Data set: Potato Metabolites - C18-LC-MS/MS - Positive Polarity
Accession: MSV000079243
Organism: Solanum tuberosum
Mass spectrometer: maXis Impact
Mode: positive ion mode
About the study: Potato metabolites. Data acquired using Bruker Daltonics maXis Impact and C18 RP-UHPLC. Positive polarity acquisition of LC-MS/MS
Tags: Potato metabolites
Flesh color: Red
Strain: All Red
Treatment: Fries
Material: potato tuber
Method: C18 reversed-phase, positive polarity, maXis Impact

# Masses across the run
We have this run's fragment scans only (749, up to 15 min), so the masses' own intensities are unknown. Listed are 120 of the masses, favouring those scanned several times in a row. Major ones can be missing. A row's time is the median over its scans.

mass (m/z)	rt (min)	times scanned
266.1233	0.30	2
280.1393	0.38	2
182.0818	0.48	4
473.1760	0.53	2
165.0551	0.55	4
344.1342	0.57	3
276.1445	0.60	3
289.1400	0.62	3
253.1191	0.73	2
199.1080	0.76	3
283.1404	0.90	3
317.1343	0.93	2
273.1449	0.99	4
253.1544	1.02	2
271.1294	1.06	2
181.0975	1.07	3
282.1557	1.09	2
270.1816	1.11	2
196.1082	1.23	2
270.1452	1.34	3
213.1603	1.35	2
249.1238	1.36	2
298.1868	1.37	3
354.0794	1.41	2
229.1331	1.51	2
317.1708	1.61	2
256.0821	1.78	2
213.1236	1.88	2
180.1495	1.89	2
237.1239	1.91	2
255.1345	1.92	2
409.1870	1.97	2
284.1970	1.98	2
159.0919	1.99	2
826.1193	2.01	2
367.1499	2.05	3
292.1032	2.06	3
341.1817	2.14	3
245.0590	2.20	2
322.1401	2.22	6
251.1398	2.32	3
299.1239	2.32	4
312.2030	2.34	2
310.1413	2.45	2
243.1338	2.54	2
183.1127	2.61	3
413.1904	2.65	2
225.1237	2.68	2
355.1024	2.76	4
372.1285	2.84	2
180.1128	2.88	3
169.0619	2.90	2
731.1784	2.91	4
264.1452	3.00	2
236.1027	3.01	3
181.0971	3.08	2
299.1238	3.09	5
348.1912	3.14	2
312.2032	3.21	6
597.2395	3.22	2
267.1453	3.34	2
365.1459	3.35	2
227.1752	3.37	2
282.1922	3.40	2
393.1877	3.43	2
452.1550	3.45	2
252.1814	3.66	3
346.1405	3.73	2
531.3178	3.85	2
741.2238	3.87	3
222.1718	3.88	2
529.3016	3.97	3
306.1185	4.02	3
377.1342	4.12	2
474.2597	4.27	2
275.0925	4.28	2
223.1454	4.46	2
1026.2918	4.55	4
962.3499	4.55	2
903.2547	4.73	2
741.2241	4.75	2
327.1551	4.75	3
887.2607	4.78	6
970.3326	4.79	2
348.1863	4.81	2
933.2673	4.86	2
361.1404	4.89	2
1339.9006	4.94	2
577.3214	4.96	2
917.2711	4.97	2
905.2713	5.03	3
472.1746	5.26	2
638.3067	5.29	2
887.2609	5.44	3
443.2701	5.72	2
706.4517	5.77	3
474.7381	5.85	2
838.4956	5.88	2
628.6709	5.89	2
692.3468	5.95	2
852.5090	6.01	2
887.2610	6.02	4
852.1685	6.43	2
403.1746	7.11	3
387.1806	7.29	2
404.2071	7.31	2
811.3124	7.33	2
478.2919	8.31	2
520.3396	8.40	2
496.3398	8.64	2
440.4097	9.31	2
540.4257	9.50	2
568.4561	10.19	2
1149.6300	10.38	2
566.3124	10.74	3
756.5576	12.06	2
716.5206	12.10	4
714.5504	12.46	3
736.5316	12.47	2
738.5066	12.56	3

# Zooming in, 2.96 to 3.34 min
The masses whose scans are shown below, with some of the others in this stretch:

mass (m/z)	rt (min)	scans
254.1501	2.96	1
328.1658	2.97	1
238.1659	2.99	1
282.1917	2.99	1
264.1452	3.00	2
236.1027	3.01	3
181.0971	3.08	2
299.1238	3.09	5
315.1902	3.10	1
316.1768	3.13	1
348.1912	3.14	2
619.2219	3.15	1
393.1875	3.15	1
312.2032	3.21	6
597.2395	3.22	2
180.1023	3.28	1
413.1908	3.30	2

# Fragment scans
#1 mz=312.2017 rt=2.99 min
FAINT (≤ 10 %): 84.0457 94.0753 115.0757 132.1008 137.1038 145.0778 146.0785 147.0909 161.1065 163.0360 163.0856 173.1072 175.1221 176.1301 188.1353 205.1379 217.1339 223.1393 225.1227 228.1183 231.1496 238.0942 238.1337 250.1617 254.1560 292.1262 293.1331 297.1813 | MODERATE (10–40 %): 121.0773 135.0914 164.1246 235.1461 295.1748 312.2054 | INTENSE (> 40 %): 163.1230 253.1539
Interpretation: Neutral losses: NH3 to 295.1748. By mass alone: 135.0914 C8H11N2+. No confident formula. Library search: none.

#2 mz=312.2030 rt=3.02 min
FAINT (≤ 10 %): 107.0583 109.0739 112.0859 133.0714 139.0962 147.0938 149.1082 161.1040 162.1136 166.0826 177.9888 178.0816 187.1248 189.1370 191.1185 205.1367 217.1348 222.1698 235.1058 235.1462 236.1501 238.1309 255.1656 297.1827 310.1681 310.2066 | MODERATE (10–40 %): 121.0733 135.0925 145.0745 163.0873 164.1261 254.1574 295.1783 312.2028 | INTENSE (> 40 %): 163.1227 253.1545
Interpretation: By mass alone: 163.1227 C10H15N2+. Ranked ion formulas (unconfirmed): C14H26N5O3+, score 0.37. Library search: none.

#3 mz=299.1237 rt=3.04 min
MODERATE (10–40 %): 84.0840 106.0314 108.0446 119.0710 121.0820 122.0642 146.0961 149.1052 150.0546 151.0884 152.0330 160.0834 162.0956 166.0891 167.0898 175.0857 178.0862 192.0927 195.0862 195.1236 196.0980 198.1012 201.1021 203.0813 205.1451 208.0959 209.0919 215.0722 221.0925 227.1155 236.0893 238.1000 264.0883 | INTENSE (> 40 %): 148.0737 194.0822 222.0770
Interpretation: Tentative composition C13H19N2O6+.
Assigned peaks:
  108.0446 = C6H6NO+
  119.0710 = C5H11O3+
  146.0961 = C10H12N+
  150.0546 = C8H8NO2+
  152.0330 = C7H6NO3+
  175.0857 = C10H11N2O+
  178.0862 = C10H12NO2+
  194.0822 = C10H12NO3+
  196.0980 = C10H14NO3+
  198.1012 = C9H14N2O3+•
  201.1021 = C12H13N2O+
  203.0813 = C11H11N2O2+
  208.0959 = C11H14NO3+ (C2H5NO3 lost)
  209.0919 = C10H13N2O3+ (C3H6O3 lost)
  221.0925 = C11H13N2O3+ (C2H6O3 lost)
  222.0770 = C11H12NO4+ (C2H7NO2 lost)
  227.1155 = C11H17NO4+•
  264.0883 = C13H14NO5+ (H2O + NH3 lost)

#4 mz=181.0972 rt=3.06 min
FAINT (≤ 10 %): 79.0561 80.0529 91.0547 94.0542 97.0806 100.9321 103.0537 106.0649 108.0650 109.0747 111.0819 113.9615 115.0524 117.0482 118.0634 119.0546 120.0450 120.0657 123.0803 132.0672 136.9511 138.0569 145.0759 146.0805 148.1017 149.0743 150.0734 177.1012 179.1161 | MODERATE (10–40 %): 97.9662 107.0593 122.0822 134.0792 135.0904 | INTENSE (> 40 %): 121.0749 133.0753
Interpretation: The ion is C9H13N2O2+.
Assigned peaks:
  91.0547 = C7H7+ (C2H6N2O2 lost)
  103.0537 = C8H7+ (CH6N2O2 lost)
  106.0649 = C7H8N+ (C2H5NO2 lost)
  107.0593 = C6H7N2+ (C3H6O2 lost)
  120.0450 = C7H6NO+ (C2H7NO lost)
  121.0749 = C7H9N2+ (C2H4O2 lost)
  123.0803 = C8H11O+ (CH2N2O lost)
  133.0753 = C8H9N2+ (CH4O2 lost)
  135.0904 = C8H11N2+ (CH2O2 lost)
  145.0759 = C9H9N2+ (2 H2O lost)

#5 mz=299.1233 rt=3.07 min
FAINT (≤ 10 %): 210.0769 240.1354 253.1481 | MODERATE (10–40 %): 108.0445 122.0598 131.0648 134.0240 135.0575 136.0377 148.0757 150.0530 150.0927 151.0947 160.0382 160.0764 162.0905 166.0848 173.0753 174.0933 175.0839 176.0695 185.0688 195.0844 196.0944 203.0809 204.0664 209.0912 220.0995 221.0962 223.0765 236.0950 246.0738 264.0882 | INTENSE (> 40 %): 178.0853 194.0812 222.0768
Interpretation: Tentative composition C13H19N2O6+.
Assigned peaks:
  108.0445 = C6H6NO+
  122.0598 = C7H8NO+
  134.0240 = C7H4NO2+
  148.0757 = C9H10NO+
  160.0382 = C9H6NO2+
  160.0764 = C10H10NO+
  162.0905 = C10H12NO+
  176.0695 = C10H10NO2+
  178.0853 = C10H12NO2+
  185.0688 = C8H11NO4+•
  194.0812 = C10H12NO3+
  203.0809 = C11H11N2O2+
  204.0664 = C11H10NO3+
  209.0912 = C10H13N2O3+ (C3H6O3 lost)
  210.0769 = C10H12NO4+ (C3H7NO2 lost)
  222.0768 = C11H12NO4+ (C2H7NO2 lost)
  264.0882 = C13H14NO5+ (H2O + NH3 lost)

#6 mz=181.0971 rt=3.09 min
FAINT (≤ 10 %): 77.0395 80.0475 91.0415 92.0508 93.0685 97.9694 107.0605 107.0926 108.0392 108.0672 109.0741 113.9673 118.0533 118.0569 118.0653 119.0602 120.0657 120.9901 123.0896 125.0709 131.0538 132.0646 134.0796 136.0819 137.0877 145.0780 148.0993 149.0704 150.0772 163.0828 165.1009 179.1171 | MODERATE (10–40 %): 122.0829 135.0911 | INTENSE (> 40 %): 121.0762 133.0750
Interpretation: The ion is C9H13N2O2+.
Assigned peaks:
  118.0653 = C8H8N+ (CH5NO2 lost)
  121.0762 = C7H9N2+ (C2H4O2 lost)
  122.0829 = C7H10N2+•
  133.0750 = C8H9N2+ (CH4O2 lost)
  135.0911 = C8H11N2+ (CH2O2 lost)

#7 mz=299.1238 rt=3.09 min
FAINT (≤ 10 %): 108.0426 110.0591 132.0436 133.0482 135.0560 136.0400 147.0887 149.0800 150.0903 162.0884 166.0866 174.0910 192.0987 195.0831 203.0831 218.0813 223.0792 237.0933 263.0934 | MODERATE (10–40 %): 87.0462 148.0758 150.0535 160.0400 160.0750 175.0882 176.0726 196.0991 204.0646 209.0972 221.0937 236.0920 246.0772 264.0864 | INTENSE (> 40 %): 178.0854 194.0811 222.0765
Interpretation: Tentative composition C13H19N2O6+.
Assigned peaks:
  110.0591 = C6H8NO+
  132.0436 = C8H6NO+
  135.0560 = C7H7N2O+
  136.0400 = C7H6NO2+
  148.0758 = C9H10NO+
  149.0800 = C6H13O4+
  150.0903 = C9H12NO+
  160.0400 = C9H6NO2+
  160.0750 = C10H10NO+
  166.0866 = C9H12NO2+
  174.0910 = C11H12NO+
  178.0854 = C10H12NO2+
  194.0811 = C10H12NO3+
  204.0646 = C11H10NO3+
  218.0813 = C12H12NO3+
  221.0937 = C11H13N2O3+ (C2H6O3 lost)
  222.0765 = C11H12NO4+ (C2H7NO2 lost)
  236.0920 = C12H14NO4+ (CH5NO2 lost)
  246.0772 = C13H12NO4+ (2 H2O + NH3 lost)
  264.0864 = C13H14NO5+ (H2O + NH3 lost)

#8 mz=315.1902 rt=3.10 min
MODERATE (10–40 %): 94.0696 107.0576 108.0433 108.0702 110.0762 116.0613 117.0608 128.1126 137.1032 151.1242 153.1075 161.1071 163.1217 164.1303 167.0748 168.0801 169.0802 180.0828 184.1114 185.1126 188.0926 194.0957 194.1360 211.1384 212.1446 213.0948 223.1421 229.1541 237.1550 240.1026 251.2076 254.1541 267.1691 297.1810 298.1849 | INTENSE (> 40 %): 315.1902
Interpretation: Tentatively pergolide, CCCN1CC(CSC)CC2c3cccc4[nH]cc(c34)CC21 (C19H26N2S, [M+H]+).

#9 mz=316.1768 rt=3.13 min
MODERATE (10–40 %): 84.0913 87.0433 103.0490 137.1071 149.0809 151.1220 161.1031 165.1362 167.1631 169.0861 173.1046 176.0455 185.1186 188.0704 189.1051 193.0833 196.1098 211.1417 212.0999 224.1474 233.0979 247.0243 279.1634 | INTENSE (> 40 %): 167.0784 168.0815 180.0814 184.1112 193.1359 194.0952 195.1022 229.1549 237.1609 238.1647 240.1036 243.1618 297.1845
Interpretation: By mass alone: 137.1071 C8H13N2+, 103.0490 C3H7N2O2+, 87.0433 C4H7O2+. No confident formula. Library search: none.

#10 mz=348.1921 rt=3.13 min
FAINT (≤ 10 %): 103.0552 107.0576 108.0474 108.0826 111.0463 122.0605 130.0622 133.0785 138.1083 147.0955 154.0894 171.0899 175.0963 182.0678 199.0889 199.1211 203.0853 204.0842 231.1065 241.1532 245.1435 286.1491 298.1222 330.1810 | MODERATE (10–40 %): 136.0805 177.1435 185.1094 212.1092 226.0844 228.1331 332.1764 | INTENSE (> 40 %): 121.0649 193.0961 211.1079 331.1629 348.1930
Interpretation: Tentative composition C18H26N3O4+.
Assigned peaks:
  103.0552 = C8H7+
  121.0649 = C8H9O+
  122.0605 = C7H8NO+
  175.0963 = C8H15O4+
  193.0961 = C10H13N2O2+
  203.0853 = C16H11+
  211.1079 = C10H15N2O3+
  228.1331 = C10H18N3O3+
  241.1532 = C12H21N2O3+
  330.1810 = C18H24N3O3+ (H2O lost)
  331.1629 = C18H23N2O4+ (NH3 lost)
  348.1930 = C18H26N3O4+ precursor

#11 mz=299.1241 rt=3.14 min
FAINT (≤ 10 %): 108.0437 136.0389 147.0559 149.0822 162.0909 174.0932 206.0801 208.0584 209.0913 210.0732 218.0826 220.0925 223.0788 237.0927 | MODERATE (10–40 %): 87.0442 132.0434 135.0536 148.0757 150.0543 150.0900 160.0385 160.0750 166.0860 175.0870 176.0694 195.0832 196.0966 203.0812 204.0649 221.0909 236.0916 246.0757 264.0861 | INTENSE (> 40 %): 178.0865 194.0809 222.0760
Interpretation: Tentative composition C13H19N2O6+.
Assigned peaks:
  87.0442 = C4H7O2+
  108.0437 = C6H6NO+
  132.0434 = C8H6NO+
  136.0389 = C7H6NO2+
  147.0559 = C8H7N2O+
  148.0757 = C9H10NO+
  150.0543 = C8H8NO2+
  160.0385 = C9H6NO2+
  160.0750 = C10H10NO+
  162.0909 = C10H12NO+
  166.0860 = C9H12NO2+
  175.0870 = C10H11N2O+
  176.0694 = C10H10NO2+
  178.0865 = C10H12NO2+
  194.0809 = C10H12NO3+
  196.0966 = C10H14NO3+
  203.0812 = C11H11N2O2+
  204.0649 = C11H10NO3+
  206.0801 = C11H12NO3+ (C2H7NO3 lost)
  209.0913 = C10H13N2O3+ (C3H6O3 lost)
  218.0826 = C12H12NO3+
  221.0909 = C11H13N2O3+ (C2H6O3 lost)
  222.0760 = C11H12NO4+ (C2H7NO2 lost)
  236.0916 = C12H14NO4+ (CH5NO2 lost)
  246.0757 = C13H12NO4+ (2 H2O + NH3 lost)
  264.0861 = C13H14NO5+ (H2O + NH3 lost)

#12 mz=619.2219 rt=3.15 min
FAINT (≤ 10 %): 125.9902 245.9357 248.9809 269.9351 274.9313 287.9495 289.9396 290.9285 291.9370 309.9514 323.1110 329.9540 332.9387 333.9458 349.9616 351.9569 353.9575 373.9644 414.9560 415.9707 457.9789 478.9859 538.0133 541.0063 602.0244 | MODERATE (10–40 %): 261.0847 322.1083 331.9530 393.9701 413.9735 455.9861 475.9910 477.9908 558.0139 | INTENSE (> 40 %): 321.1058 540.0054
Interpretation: Tentative composition C26H36N4NaO12+. Another ion of the same compound would help confirm this. Some main peaks are unassigned, so the spectrum may be mixed.

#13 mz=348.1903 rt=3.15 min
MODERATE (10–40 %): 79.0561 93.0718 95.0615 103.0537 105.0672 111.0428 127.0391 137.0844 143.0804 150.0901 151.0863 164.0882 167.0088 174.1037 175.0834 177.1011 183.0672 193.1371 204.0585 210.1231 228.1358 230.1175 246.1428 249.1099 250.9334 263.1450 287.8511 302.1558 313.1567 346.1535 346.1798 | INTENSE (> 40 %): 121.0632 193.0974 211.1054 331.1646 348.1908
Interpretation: Tentative composition C18H26N3O4+. This scan alone may not settle the call.
Assigned peaks:
  95.0615 = C5H7N2+
  103.0537 = C8H7+
  121.0632 = C6H7N3+•
  127.0391 = C6H7O3+
  137.0844 = C8H11NO+•
  143.0804 = C6H11N2O2+
  150.0901 = C9H12NO+
  151.0863 = C8H11N2O+
  177.1011 = C10H13N2O+
  183.0672 = C12H9NO+•
  193.0974 = C10H13N2O2+
  210.1231 = C10H16N3O2+
  230.1175 = C14H16NO2+
  249.1099 = C12H15N3O3+•
  313.1567 = C18H21N2O3+ (H2O + NH3 lost)
  331.1646 = C18H23N2O4+ (NH3 lost)
  348.1908 = C18H26N3O4+ precursor

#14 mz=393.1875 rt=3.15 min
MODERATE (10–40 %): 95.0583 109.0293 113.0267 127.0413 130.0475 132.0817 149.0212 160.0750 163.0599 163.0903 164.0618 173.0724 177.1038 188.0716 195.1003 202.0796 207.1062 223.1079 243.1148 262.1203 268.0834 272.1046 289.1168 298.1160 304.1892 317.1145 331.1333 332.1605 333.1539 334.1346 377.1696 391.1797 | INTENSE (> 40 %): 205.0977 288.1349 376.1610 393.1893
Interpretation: Neutral losses: NH3 to 376.1610. By mass alone: 132.0817 C9H10N+, 109.0293 C6H5O2+. No confident formula. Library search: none.

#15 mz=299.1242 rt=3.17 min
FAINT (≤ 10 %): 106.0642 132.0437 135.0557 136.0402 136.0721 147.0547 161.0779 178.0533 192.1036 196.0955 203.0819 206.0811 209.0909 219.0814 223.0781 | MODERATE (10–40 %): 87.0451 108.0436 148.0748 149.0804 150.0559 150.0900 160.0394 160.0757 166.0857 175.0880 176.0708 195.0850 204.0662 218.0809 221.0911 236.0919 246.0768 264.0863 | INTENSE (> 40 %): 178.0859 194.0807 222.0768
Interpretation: Tentative composition C13H19N2O6+.
Assigned peaks:
  87.0451 = C4H7O2+
  106.0642 = C7H8N+
  108.0436 = C6H6NO+
  132.0437 = C8H6NO+
  135.0557 = C7H7N2O+
  136.0402 = C7H6NO2+
  147.0547 = C8H7N2O+
  148.0748 = C9H10NO+
  150.0559 = C8H8NO2+
  160.0394 = C9H6NO2+
  160.0757 = C10H10NO+
  166.0857 = C9H12NO2+
  176.0708 = C10H10NO2+
  178.0859 = C10H12NO2+
  194.0807 = C10H12NO3+
  196.0955 = C10H14NO3+
  203.0819 = C11H11N2O2+
  204.0662 = C11H10NO3+
  206.0811 = C11H12NO3+ (C2H7NO3 lost)
  209.0909 = C10H13N2O3+ (C3H6O3 lost)
  218.0809 = C12H12NO3+
  221.0911 = C11H13N2O3+ (C2H6O3 lost)
  222.0768 = C11H12NO4+ (C2H7NO2 lost)
  236.0919 = C12H14NO4+ (CH5NO2 lost)
  246.0768 = C13H12NO4+ (2 H2O + NH3 lost)
  264.0863 = C13H14NO5+ (H2O + NH3 lost)

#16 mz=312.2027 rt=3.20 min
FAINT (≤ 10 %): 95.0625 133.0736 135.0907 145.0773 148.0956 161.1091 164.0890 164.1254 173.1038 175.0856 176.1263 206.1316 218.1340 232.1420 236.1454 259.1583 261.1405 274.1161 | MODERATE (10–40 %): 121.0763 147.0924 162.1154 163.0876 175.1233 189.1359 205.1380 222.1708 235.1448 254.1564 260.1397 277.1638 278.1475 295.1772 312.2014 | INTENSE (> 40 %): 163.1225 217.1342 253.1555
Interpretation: Tentative composition C14H26N5O3+.
Assigned peaks:
  121.0763 = C7H9N2+
  135.0907 = C8H11N2+
  147.0924 = C9H11N2+
  162.1154 = C10H14N2+•
  163.0876 = C9H11N2O+
  163.1225 = C10H15N2+
  173.1038 = C6H13N4O2+
  175.1233 = C11H15N2+
  217.1342 = C13H17N2O+
  222.1708 = C11H20N5+ (C3H6O3 lost)
  232.1420 = C8H18N5O3+ (C6H8 lost)
  235.1448 = C13H19N2O2+ (CH7N3O lost)
  253.1555 = C13H21N2O3+ (CH5N3 lost)
  277.1638 = C14H21N4O2+ (H2O + NH3 lost)
  295.1772 = C14H23N4O3+ (NH3 lost)
  312.2014 = C14H26N5O3+ precursor

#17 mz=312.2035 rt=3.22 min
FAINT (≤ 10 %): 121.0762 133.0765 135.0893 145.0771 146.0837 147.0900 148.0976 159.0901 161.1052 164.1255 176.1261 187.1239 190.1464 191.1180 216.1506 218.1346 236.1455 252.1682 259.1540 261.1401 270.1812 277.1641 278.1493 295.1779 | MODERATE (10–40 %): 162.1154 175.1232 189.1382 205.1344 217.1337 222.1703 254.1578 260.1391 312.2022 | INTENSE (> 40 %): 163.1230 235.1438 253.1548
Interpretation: Tentative composition C14H26N5O3+.
Assigned peaks:
  121.0762 = C7H9N2+
  133.0765 = C8H9N2+
  145.0771 = C9H9N2+
  162.1154 = C10H14N2+•
  163.1230 = C10H15N2+
  175.1232 = C11H15N2+
  187.1239 = C12H15N2+
  189.1382 = C12H17N2+
  191.1180 = C11H15N2O+
  205.1344 = C12H17N2O+
  217.1337 = C13H17N2O+
  222.1703 = C11H20N5+ (C3H6O3 lost)
  235.1438 = C13H19N2O2+ (CH7N3O lost)
  253.1548 = C13H21N2O3+ (CH5N3 lost)
  259.1540 = C14H19N4O+ (2 H2O + NH3 lost)
  277.1641 = C14H21N4O2+ (H2O + NH3 lost)
  295.1779 = C14H23N4O3+ (NH3 lost)
  312.2022 = C14H26N5O3+ precursor

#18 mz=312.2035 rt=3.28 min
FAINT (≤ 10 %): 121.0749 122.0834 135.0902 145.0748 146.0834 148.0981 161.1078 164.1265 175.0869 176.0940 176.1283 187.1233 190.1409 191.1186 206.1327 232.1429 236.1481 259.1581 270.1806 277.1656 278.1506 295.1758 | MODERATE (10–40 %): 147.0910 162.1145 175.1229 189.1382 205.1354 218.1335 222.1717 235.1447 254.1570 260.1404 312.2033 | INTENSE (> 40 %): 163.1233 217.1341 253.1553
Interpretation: Tentative composition C14H26N5O3+.
Assigned peaks:
  121.0749 = C7H9N2+
  147.0910 = C9H11N2+
  162.1145 = C10H14N2+•
  163.1233 = C10H15N2+
  175.1229 = C11H15N2+
  189.1382 = C12H17N2+
  191.1186 = C11H15N2O+
  217.1341 = C13H17N2O+
  222.1717 = C11H20N5+ (C3H6O3 lost)
  235.1447 = C13H19N2O2+ (CH7N3O lost)
  253.1553 = C13H21N2O3+ (CH5N3 lost)
  277.1656 = C14H21N4O2+ (H2O + NH3 lost)
  295.1758 = C14H23N4O3+ (NH3 lost)
  312.2033 = C14H26N5O3+ precursor

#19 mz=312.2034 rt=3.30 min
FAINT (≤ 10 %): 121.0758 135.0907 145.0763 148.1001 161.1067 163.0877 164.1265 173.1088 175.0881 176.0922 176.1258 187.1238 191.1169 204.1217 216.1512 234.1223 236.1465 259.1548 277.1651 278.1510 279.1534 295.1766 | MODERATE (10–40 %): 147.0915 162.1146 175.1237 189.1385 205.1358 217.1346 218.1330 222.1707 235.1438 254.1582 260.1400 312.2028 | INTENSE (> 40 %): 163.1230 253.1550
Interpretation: Tentative composition C14H26N5O3+.
Assigned peaks:
  121.0758 = C7H9N2+
  147.0915 = C9H11N2+
  161.1067 = C10H13N2+
  162.1146 = C10H14N2+•
  163.1230 = C10H15N2+
  175.1237 = C11H15N2+
  187.1238 = C12H15N2+
  189.1385 = C12H17N2+
  191.1169 = C11H15N2O+
  217.1346 = C13H17N2O+
  222.1707 = C11H20N5+ (C3H6O3 lost)
  235.1438 = C13H19N2O2+ (CH7N3O lost)
  253.1550 = C13H21N2O3+ (CH5N3 lost)
  277.1651 = C14H21N4O2+ (H2O + NH3 lost)
  295.1766 = C14H23N4O3+ (NH3 lost)
  312.2028 = C14H26N5O3+ precursor

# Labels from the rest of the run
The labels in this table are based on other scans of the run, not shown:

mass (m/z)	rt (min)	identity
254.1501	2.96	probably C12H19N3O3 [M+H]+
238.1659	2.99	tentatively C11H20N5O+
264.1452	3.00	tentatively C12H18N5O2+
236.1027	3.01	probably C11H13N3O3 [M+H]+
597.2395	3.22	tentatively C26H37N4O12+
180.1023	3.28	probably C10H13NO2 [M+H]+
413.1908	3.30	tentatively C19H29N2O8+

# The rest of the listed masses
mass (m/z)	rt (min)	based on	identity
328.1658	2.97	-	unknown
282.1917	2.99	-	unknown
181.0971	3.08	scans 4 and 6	C9H13N2O2+
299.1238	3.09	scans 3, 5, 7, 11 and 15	tentatively C13H19N2O6+
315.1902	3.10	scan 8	tentatively pergolide, C19H26N2S [M+H]+
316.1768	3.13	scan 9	unknown
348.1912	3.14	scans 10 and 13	tentatively C18H26N3O4+
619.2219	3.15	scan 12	tentatively C26H36N4NaO12+ (the spectrum may be mixed)
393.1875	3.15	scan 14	unknown
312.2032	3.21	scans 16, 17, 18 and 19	tentatively C14H26N5O3+